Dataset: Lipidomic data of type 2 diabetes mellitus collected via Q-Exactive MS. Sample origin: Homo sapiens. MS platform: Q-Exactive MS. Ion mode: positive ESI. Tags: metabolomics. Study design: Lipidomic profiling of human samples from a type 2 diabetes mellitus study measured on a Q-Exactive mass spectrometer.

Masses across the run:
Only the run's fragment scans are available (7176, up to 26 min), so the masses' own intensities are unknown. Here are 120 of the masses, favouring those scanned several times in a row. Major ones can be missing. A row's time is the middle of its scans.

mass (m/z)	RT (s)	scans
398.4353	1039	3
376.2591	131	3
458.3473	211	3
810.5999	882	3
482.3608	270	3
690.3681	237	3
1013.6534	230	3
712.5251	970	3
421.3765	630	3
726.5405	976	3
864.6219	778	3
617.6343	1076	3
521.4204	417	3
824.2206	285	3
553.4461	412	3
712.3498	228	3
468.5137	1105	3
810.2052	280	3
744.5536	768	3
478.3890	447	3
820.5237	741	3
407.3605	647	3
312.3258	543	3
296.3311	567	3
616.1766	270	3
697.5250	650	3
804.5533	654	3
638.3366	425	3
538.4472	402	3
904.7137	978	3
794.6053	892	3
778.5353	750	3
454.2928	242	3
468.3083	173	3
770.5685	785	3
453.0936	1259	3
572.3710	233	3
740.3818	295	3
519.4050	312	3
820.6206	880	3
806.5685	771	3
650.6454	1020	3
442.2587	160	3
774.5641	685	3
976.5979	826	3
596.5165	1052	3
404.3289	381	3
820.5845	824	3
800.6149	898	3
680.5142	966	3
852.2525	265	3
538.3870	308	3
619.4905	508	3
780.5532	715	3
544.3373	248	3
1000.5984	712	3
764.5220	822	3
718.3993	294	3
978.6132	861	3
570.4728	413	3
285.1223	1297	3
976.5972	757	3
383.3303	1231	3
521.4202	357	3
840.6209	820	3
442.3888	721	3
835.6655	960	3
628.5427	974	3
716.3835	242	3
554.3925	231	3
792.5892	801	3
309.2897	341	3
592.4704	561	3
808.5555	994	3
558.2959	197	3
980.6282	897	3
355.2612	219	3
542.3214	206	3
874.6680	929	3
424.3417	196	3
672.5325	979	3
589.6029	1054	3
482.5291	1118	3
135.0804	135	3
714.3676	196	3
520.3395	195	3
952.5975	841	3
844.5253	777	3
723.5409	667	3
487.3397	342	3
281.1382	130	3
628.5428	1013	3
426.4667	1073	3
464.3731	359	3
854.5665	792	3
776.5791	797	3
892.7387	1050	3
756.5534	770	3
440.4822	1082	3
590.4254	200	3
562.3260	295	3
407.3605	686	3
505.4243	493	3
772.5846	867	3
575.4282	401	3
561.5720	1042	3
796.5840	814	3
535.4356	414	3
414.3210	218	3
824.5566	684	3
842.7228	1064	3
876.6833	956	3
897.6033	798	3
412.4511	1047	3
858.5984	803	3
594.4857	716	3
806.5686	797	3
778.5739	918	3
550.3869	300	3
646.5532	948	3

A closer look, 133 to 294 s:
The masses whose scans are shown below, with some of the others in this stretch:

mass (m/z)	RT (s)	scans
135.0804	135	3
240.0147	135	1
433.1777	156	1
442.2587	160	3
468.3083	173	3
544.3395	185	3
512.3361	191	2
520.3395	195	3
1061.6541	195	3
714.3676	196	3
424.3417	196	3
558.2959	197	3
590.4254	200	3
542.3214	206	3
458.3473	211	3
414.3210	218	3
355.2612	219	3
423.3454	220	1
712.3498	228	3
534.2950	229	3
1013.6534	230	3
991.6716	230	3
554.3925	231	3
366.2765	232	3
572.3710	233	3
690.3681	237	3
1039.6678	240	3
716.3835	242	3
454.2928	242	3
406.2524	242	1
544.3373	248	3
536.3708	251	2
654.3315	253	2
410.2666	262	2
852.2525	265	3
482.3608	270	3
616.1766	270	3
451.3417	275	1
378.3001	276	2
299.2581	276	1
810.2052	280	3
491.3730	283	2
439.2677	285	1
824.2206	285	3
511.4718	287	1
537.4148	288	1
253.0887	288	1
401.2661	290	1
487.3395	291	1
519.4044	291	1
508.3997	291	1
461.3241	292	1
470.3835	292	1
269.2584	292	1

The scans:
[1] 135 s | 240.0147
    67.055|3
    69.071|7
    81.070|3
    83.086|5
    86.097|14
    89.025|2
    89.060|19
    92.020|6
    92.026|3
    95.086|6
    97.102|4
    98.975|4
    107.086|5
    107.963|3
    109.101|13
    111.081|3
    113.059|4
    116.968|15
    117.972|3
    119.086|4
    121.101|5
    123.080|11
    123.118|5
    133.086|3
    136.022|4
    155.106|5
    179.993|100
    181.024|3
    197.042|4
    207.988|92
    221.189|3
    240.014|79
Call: C10H10NO2S2+; most likely C10H9NO2S2 as [M+H]+. No structure assigned. (p = 0.79).
Structure candidates for C10H9NO2S2 [M+H]+, most likely first:
  43% methyl 2-(1,3-benzothiazol-2-ylsulfanyl)acetate, COC(=O)CSc1nc2ccccc2s1
  4% methyl 3-amino-5-thiophen-2-ylthiophene-2-carboxylate, COC(=O)c1sc(-c2cccs2)cc1N
  53% not listed
Peaks:
  240.014 = C10H10NO2S2+ precursor
  207.988 = C9H6NOS2+
  179.993 = C8H6NS2+

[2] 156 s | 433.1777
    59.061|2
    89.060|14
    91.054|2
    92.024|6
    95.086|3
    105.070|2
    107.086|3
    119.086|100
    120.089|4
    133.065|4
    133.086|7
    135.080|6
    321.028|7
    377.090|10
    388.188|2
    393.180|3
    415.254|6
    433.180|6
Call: Formula candidates: C23H30O6P+ 0.12. By mass alone: 135.080 C9H11O+, 133.086 C6H13O3+, 119.086 C9H11+, 89.060 C4H9O2+.

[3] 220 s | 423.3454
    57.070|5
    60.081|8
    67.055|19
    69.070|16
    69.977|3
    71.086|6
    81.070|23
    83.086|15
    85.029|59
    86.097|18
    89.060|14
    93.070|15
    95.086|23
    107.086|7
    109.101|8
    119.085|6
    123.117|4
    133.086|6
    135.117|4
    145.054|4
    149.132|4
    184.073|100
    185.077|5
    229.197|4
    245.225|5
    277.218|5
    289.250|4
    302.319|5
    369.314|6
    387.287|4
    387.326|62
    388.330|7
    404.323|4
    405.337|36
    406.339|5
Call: Neutral losses: 2 H2O to 387.326. By mass alone: 133.086 C6H13O3+, 109.101 C8H13+, 107.086 C8H11+, 95.086 C7H11+, 93.070 C7H9+, 89.060 C4H9O2+, 86.097 C5H12N+, 85.029 C4H5O2+, 83.086 C6H11+, 81.070 C6H9+, 71.086 C5H11+, 69.070 C5H9+. Commonly read as 85.029 (the acylcarnitine marker), though other structures fit.

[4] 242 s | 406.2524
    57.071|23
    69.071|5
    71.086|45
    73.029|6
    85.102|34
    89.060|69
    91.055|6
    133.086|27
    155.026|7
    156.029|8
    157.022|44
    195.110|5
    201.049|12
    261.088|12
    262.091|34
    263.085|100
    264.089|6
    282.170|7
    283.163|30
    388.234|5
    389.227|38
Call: Ion formula probably C22H36N3O2S+. (p = 0.55).
Peaks:
  389.227 = C22H33N2O2S+
  263.085 = C13H15N2O2S+
  201.049 = C11H9N2S+
  91.055 = C7H7+
  85.102 = C6H13+
  73.029 = C3H5O2+
  71.086 = C5H11+
  69.071 = C5H9+
  57.071 = C4H9+

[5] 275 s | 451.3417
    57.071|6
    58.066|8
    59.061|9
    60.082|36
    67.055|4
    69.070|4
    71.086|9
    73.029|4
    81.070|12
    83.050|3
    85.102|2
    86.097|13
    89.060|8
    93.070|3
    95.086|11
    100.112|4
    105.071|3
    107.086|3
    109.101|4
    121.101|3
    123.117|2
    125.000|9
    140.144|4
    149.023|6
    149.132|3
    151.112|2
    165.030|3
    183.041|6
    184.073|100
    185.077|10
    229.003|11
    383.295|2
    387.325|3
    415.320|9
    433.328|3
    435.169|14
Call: By mass alone: 95.086 C7H11+, 89.060 C4H9O2+, 86.097 C5H12N+, 81.070 C6H9+, 71.086 C5H11+, 59.061 C2H7N2+.

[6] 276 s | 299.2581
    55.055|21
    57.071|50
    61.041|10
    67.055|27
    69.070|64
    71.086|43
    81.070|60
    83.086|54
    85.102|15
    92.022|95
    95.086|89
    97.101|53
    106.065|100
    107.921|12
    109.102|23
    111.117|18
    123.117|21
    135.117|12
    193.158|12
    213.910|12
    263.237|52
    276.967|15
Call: Composition C18H35O3+; not identified further. (p = 1.00).
Structure candidates, most likely first:
  25% FA 18:1+1O, CCCCCCCCC1OC1CCCCCCCC(=O)O as [M+H]+
  5% 9,10-Dihydroxystearic acid, CCCCCCCCC(O)C(O)CCCCCCCC(=O)O as [M+H-H2O]+
  70% not listed
Peaks:
  135.117 = C10H15+
  123.117 = C9H15+
  111.117 = C8H15+
  109.102 = C8H13+
  97.101 = C7H13+
  95.086 = C7H11+
  85.102 = C6H13+
  83.086 = C6H11+
  81.070 = C6H9+
  71.086 = C5H11+
  69.070 = C5H9+
  67.055 = C5H7+
  57.071 = C4H9+
  55.055 = C4H7+

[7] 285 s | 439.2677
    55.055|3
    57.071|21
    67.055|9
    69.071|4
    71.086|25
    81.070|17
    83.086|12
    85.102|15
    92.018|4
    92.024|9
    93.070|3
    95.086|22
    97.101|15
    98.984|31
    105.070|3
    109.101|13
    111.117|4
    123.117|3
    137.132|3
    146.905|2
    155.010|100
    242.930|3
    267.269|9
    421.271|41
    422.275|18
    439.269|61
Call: By mass alone: 109.101 C8H13+, 97.101 C7H13+, 95.086 C7H11+, 85.102 C6H13+, 83.086 C6H11+, 81.070 C6H9+, 71.086 C5H11+, 67.055 C5H7+.

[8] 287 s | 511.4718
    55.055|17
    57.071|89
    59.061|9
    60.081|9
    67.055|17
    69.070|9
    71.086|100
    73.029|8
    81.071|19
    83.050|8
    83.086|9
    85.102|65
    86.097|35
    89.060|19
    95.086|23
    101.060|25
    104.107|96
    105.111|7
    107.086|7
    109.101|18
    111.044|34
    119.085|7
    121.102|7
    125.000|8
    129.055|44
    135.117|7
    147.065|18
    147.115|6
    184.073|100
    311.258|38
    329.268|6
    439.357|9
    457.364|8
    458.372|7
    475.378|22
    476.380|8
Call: By mass alone: 135.117 C10H15+, 129.055 C6H9O3+, 121.102 C9H13+, 111.044 C6H7O2+, 109.101 C8H13+, 107.086 C8H11+, 104.107 C5H14NO+, 101.060 C5H9O2+, 95.086 C7H11+, 89.060 C4H9O2+, 86.097 C5H12N+, 85.102 C6H13+, 83.086 C6H11+, 83.050 C5H7O+, 81.071 C6H9+, 73.029 C3H5O2+, 71.086 C5H11+, 69.070 C5H9+, 67.055 C5H7+, 60.081 C3H10N+. Commonly read as 104.107 (choline), 89.060 (polyethylene glycol unit), though other structures fit.

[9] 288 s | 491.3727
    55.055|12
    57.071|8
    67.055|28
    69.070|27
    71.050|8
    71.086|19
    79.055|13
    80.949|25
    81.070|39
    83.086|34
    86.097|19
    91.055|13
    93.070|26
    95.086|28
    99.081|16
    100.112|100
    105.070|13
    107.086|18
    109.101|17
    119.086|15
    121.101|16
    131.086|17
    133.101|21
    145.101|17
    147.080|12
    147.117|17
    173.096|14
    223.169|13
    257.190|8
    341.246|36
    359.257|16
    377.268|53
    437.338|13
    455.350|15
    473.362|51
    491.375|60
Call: By mass alone: 147.080 C10H11O+, 145.101 C11H13+, 133.101 C10H13+, 131.086 C10H11+, 121.101 C9H13+, 119.086 C9H11+, 109.101 C8H13+, 107.086 C8H11+, 105.070 C8H9+, 100.112 C6H14N+, 99.081 C6H11O+, 95.086 C7H11+, 93.070 C7H9+, 91.055 C7H7+, 86.097 C5H12N+, 83.086 C6H11+, 81.070 C6H9+, 79.055 C6H7+, 71.086 C5H11+, 69.070 C5H9+, 67.055 C5H7+. Commonly read as 86.097 (leucine or isoleucine immonium), though other structures fit.

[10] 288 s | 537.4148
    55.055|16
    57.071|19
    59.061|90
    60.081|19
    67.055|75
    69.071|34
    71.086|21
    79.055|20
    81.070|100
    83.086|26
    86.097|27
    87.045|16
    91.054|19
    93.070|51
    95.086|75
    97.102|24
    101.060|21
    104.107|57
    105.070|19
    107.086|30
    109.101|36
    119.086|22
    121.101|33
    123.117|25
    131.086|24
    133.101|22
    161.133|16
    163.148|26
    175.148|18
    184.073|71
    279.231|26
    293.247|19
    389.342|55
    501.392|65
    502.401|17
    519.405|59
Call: Neutral losses: H2O to 519.405. By mass alone: 161.133 C12H17+, 133.101 C10H13+, 131.086 C10H11+, 123.117 C9H15+, 121.101 C9H13+, 119.086 C9H11+, 109.101 C8H13+, 107.086 C8H11+, 105.070 C8H9+, 104.107 C5H14NO+, 101.060 C5H9O2+, 97.102 C7H13+, 95.086 C7H11+, 93.070 C7H9+, 91.054 C7H7+, 87.045 C4H7O2+, 86.097 C5H12N+, 83.086 C6H11+, 81.070 C6H9+, 79.055 C6H7+, 71.086 C5H11+. Commonly read as 104.107 (choline), 91.054 (benzyl or tropylium), though other structures fit.

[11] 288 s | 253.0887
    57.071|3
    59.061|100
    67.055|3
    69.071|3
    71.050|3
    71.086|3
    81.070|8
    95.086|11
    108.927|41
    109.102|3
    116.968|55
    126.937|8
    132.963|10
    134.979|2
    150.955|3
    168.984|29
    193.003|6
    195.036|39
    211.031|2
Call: By mass alone: 95.086 C7H11+, 81.070 C6H9+.

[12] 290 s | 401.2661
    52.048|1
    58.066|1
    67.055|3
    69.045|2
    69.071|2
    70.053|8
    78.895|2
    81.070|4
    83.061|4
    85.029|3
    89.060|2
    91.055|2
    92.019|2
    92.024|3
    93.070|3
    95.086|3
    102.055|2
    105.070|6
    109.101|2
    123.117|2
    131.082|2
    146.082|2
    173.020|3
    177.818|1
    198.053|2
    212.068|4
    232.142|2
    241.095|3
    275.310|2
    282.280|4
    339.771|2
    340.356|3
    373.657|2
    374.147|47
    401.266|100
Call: Composition C23H38NaO4+; not identified further. Another ion of the same compound would help confirm this.

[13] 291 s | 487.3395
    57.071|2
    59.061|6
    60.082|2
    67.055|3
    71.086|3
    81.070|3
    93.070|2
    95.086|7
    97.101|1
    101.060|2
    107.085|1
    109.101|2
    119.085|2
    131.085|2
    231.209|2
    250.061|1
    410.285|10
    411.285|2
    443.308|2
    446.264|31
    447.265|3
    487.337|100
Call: By mass alone: 109.101 C8H13+, 101.060 C5H9O2+, 95.086 C7H11+, 93.070 C7H9+, 81.070 C6H9+, 71.086 C5H11+, 67.055 C5H7+, 59.061 C2H7N2+, 57.071 C4H9+.

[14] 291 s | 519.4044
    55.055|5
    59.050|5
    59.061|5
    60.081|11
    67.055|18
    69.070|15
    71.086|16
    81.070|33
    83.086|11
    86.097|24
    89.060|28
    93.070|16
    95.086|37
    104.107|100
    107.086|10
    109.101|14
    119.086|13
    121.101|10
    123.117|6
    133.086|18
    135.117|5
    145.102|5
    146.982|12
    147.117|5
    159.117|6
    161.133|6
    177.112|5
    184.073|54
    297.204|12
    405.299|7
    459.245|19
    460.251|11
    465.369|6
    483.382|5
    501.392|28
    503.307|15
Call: By mass alone: 161.133 C12H17+, 159.117 C12H15+, 135.117 C10H15+, 133.086 C6H13O3+, 123.117 C9H15+, 119.086 C9H11+, 109.101 C8H13+, 107.086 C8H11+, 104.107 C5H14NO+, 95.086 C7H11+, 93.070 C7H9+, 89.060 C4H9O2+, 86.097 C5H12N+, 83.086 C6H11+, 81.070 C6H9+, 71.086 C5H11+, 69.070 C5H9+, 67.055 C5H7+. Commonly read as 133.086 (polyethylene glycol unit), 104.107 (choline), 89.060 (polyethylene glycol unit), though other structures fit.

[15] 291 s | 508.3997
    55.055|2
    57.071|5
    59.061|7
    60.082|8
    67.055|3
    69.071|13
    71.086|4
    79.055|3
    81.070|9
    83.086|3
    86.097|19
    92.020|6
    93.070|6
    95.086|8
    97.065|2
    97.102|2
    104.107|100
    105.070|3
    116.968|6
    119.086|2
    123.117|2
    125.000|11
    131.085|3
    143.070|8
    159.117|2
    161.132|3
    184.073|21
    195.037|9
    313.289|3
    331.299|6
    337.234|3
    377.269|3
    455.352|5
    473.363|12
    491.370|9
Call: Formula candidates: C30H54NO5+ 0.88. If C30H54NO5+: peaks explained: 473.363 C30H49O4+, 143.070 C7H11O3+, 95.086 C7H11+, 93.070 C7H9+, 81.070 C6H9+, 69.071 C5H9+, 57.071 C4H9+.

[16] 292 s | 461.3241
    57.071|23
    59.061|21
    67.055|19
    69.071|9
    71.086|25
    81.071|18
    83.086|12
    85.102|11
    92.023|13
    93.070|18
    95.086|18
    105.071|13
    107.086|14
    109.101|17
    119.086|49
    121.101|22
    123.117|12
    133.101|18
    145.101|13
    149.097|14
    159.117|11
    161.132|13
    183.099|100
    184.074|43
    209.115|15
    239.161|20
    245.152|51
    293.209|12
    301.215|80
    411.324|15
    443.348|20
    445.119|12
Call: By mass alone: 159.117 C12H15+, 149.097 C10H13O+, 133.101 C10H13+, 123.117 C9H15+, 121.101 C9H13+, 119.086 C9H11+, 109.101 C8H13+, 107.086 C8H11+, 105.071 C8H9+, 95.086 C7H11+, 93.070 C7H9+, 85.102 C6H13+, 81.071 C6H9+, 71.086 C5H11+, 69.071 C5H9+.

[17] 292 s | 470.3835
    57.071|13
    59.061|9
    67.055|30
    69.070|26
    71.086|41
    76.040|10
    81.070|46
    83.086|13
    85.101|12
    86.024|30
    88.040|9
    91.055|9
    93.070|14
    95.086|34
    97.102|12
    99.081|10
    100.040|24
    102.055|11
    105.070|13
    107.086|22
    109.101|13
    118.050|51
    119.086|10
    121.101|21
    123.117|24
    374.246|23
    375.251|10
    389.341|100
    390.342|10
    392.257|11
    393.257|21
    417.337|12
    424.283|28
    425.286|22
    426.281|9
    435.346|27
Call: Ion formula probably C27H52NO5+. (p = 0.80).
Peaks:
  417.337 = C27H45O3+
  123.117 = C9H15+
  121.101 = C9H13+
  119.086 = C9H11+
  109.101 = C8H13+
  107.086 = C8H11+
  105.070 = C8H9+
  99.081 = C6H11O+
  97.102 = C7H13+
  95.086 = C7H11+
  93.070 = C7H9+
  91.055 = C7H7+
  85.101 = C6H13+
  83.086 = C6H11+
  81.070 = C6H9+
  71.086 = C5H11+
  69.070 = C5H9+
  67.055 = C5H7+
  57.071 = C4H9+

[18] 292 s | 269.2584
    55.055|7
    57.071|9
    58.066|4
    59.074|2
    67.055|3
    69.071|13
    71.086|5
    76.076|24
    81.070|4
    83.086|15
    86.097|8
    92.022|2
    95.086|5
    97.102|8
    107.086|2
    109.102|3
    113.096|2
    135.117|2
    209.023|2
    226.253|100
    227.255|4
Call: Ion formula probably C16H33N2O+. (p = 0.66).
Peaks:
  226.253 = C15H32N+
  97.102 = C7H13+
  95.086 = C7H11+
  86.097 = C5H12N+
  83.086 = C6H11+
  81.070 = C6H9+
  76.076 = C3H10NO+
  71.086 = C5H11+
  69.071 = C5H9+
  57.071 = C4H9+
  55.055 = C4H7+

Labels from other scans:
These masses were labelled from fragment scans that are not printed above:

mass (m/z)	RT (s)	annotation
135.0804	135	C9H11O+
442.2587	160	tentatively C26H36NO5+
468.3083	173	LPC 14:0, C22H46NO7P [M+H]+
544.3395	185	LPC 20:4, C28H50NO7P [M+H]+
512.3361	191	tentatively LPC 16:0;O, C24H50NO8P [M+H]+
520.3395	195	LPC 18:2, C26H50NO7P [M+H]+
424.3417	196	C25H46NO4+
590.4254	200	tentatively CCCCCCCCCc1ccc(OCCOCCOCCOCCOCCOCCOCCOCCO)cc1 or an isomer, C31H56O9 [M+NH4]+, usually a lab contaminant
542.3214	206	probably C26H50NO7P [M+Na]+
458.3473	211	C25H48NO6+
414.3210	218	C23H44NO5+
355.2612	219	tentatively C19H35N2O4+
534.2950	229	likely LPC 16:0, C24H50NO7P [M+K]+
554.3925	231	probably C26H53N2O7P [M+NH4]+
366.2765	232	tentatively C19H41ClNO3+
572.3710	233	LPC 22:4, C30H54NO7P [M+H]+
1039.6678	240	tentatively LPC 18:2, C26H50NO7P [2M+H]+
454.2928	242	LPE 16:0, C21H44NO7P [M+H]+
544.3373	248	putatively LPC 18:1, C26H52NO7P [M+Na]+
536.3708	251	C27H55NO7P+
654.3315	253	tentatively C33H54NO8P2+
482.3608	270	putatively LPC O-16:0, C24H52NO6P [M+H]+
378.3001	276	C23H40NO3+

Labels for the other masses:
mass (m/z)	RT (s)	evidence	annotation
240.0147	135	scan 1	probably C10H9NO2S2 [M+H]+
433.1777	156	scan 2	unknown
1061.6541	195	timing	probably [2M+Na]+ of the molecule that gives 520.3395 (LPC 18:2)
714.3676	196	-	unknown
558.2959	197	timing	probably [M+K]+ of the molecule that gives 520.3395 (LPC 18:2)
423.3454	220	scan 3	unknown
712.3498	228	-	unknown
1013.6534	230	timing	probably [2M+Na]+ of the molecule that gives 534.2950 (likely LPC 16:0)
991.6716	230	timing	probably [2M+H]+ of the molecule that gives 534.2950 (likely LPC 16:0)
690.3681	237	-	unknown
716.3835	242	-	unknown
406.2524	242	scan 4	tentatively C22H36N3O2S+
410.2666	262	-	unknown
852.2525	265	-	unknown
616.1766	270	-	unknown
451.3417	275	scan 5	unknown
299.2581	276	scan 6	C18H35O3+
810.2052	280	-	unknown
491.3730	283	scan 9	unknown
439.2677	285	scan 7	unknown
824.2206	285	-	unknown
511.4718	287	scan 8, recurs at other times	unknown (perhaps background, or a peak's tail)
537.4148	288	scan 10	unknown
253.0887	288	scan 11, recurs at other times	unknown (perhaps background, or a peak's tail)
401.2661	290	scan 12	probably C23H38NaO4+
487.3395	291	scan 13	unknown
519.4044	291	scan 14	unknown
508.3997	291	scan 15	unknown
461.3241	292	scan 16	unknown
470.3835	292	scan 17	tentatively C27H52NO5+
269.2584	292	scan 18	tentatively C16H33N2O+

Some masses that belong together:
- At 195 s, 3 masses probably come from one molecule, LPC 18:2 (C26H50NO7P): 520.3395 [M+H]+, 558.2959 [M+K]+ and 1061.6541 [2M+Na]+.
- At 229 s, 3 masses probably come from one molecule, likely LPC 16:0 (C24H50NO7P): 534.2950 [M+K]+, 991.6716 [2M+H]+ and 1013.6534 [2M+Na]+.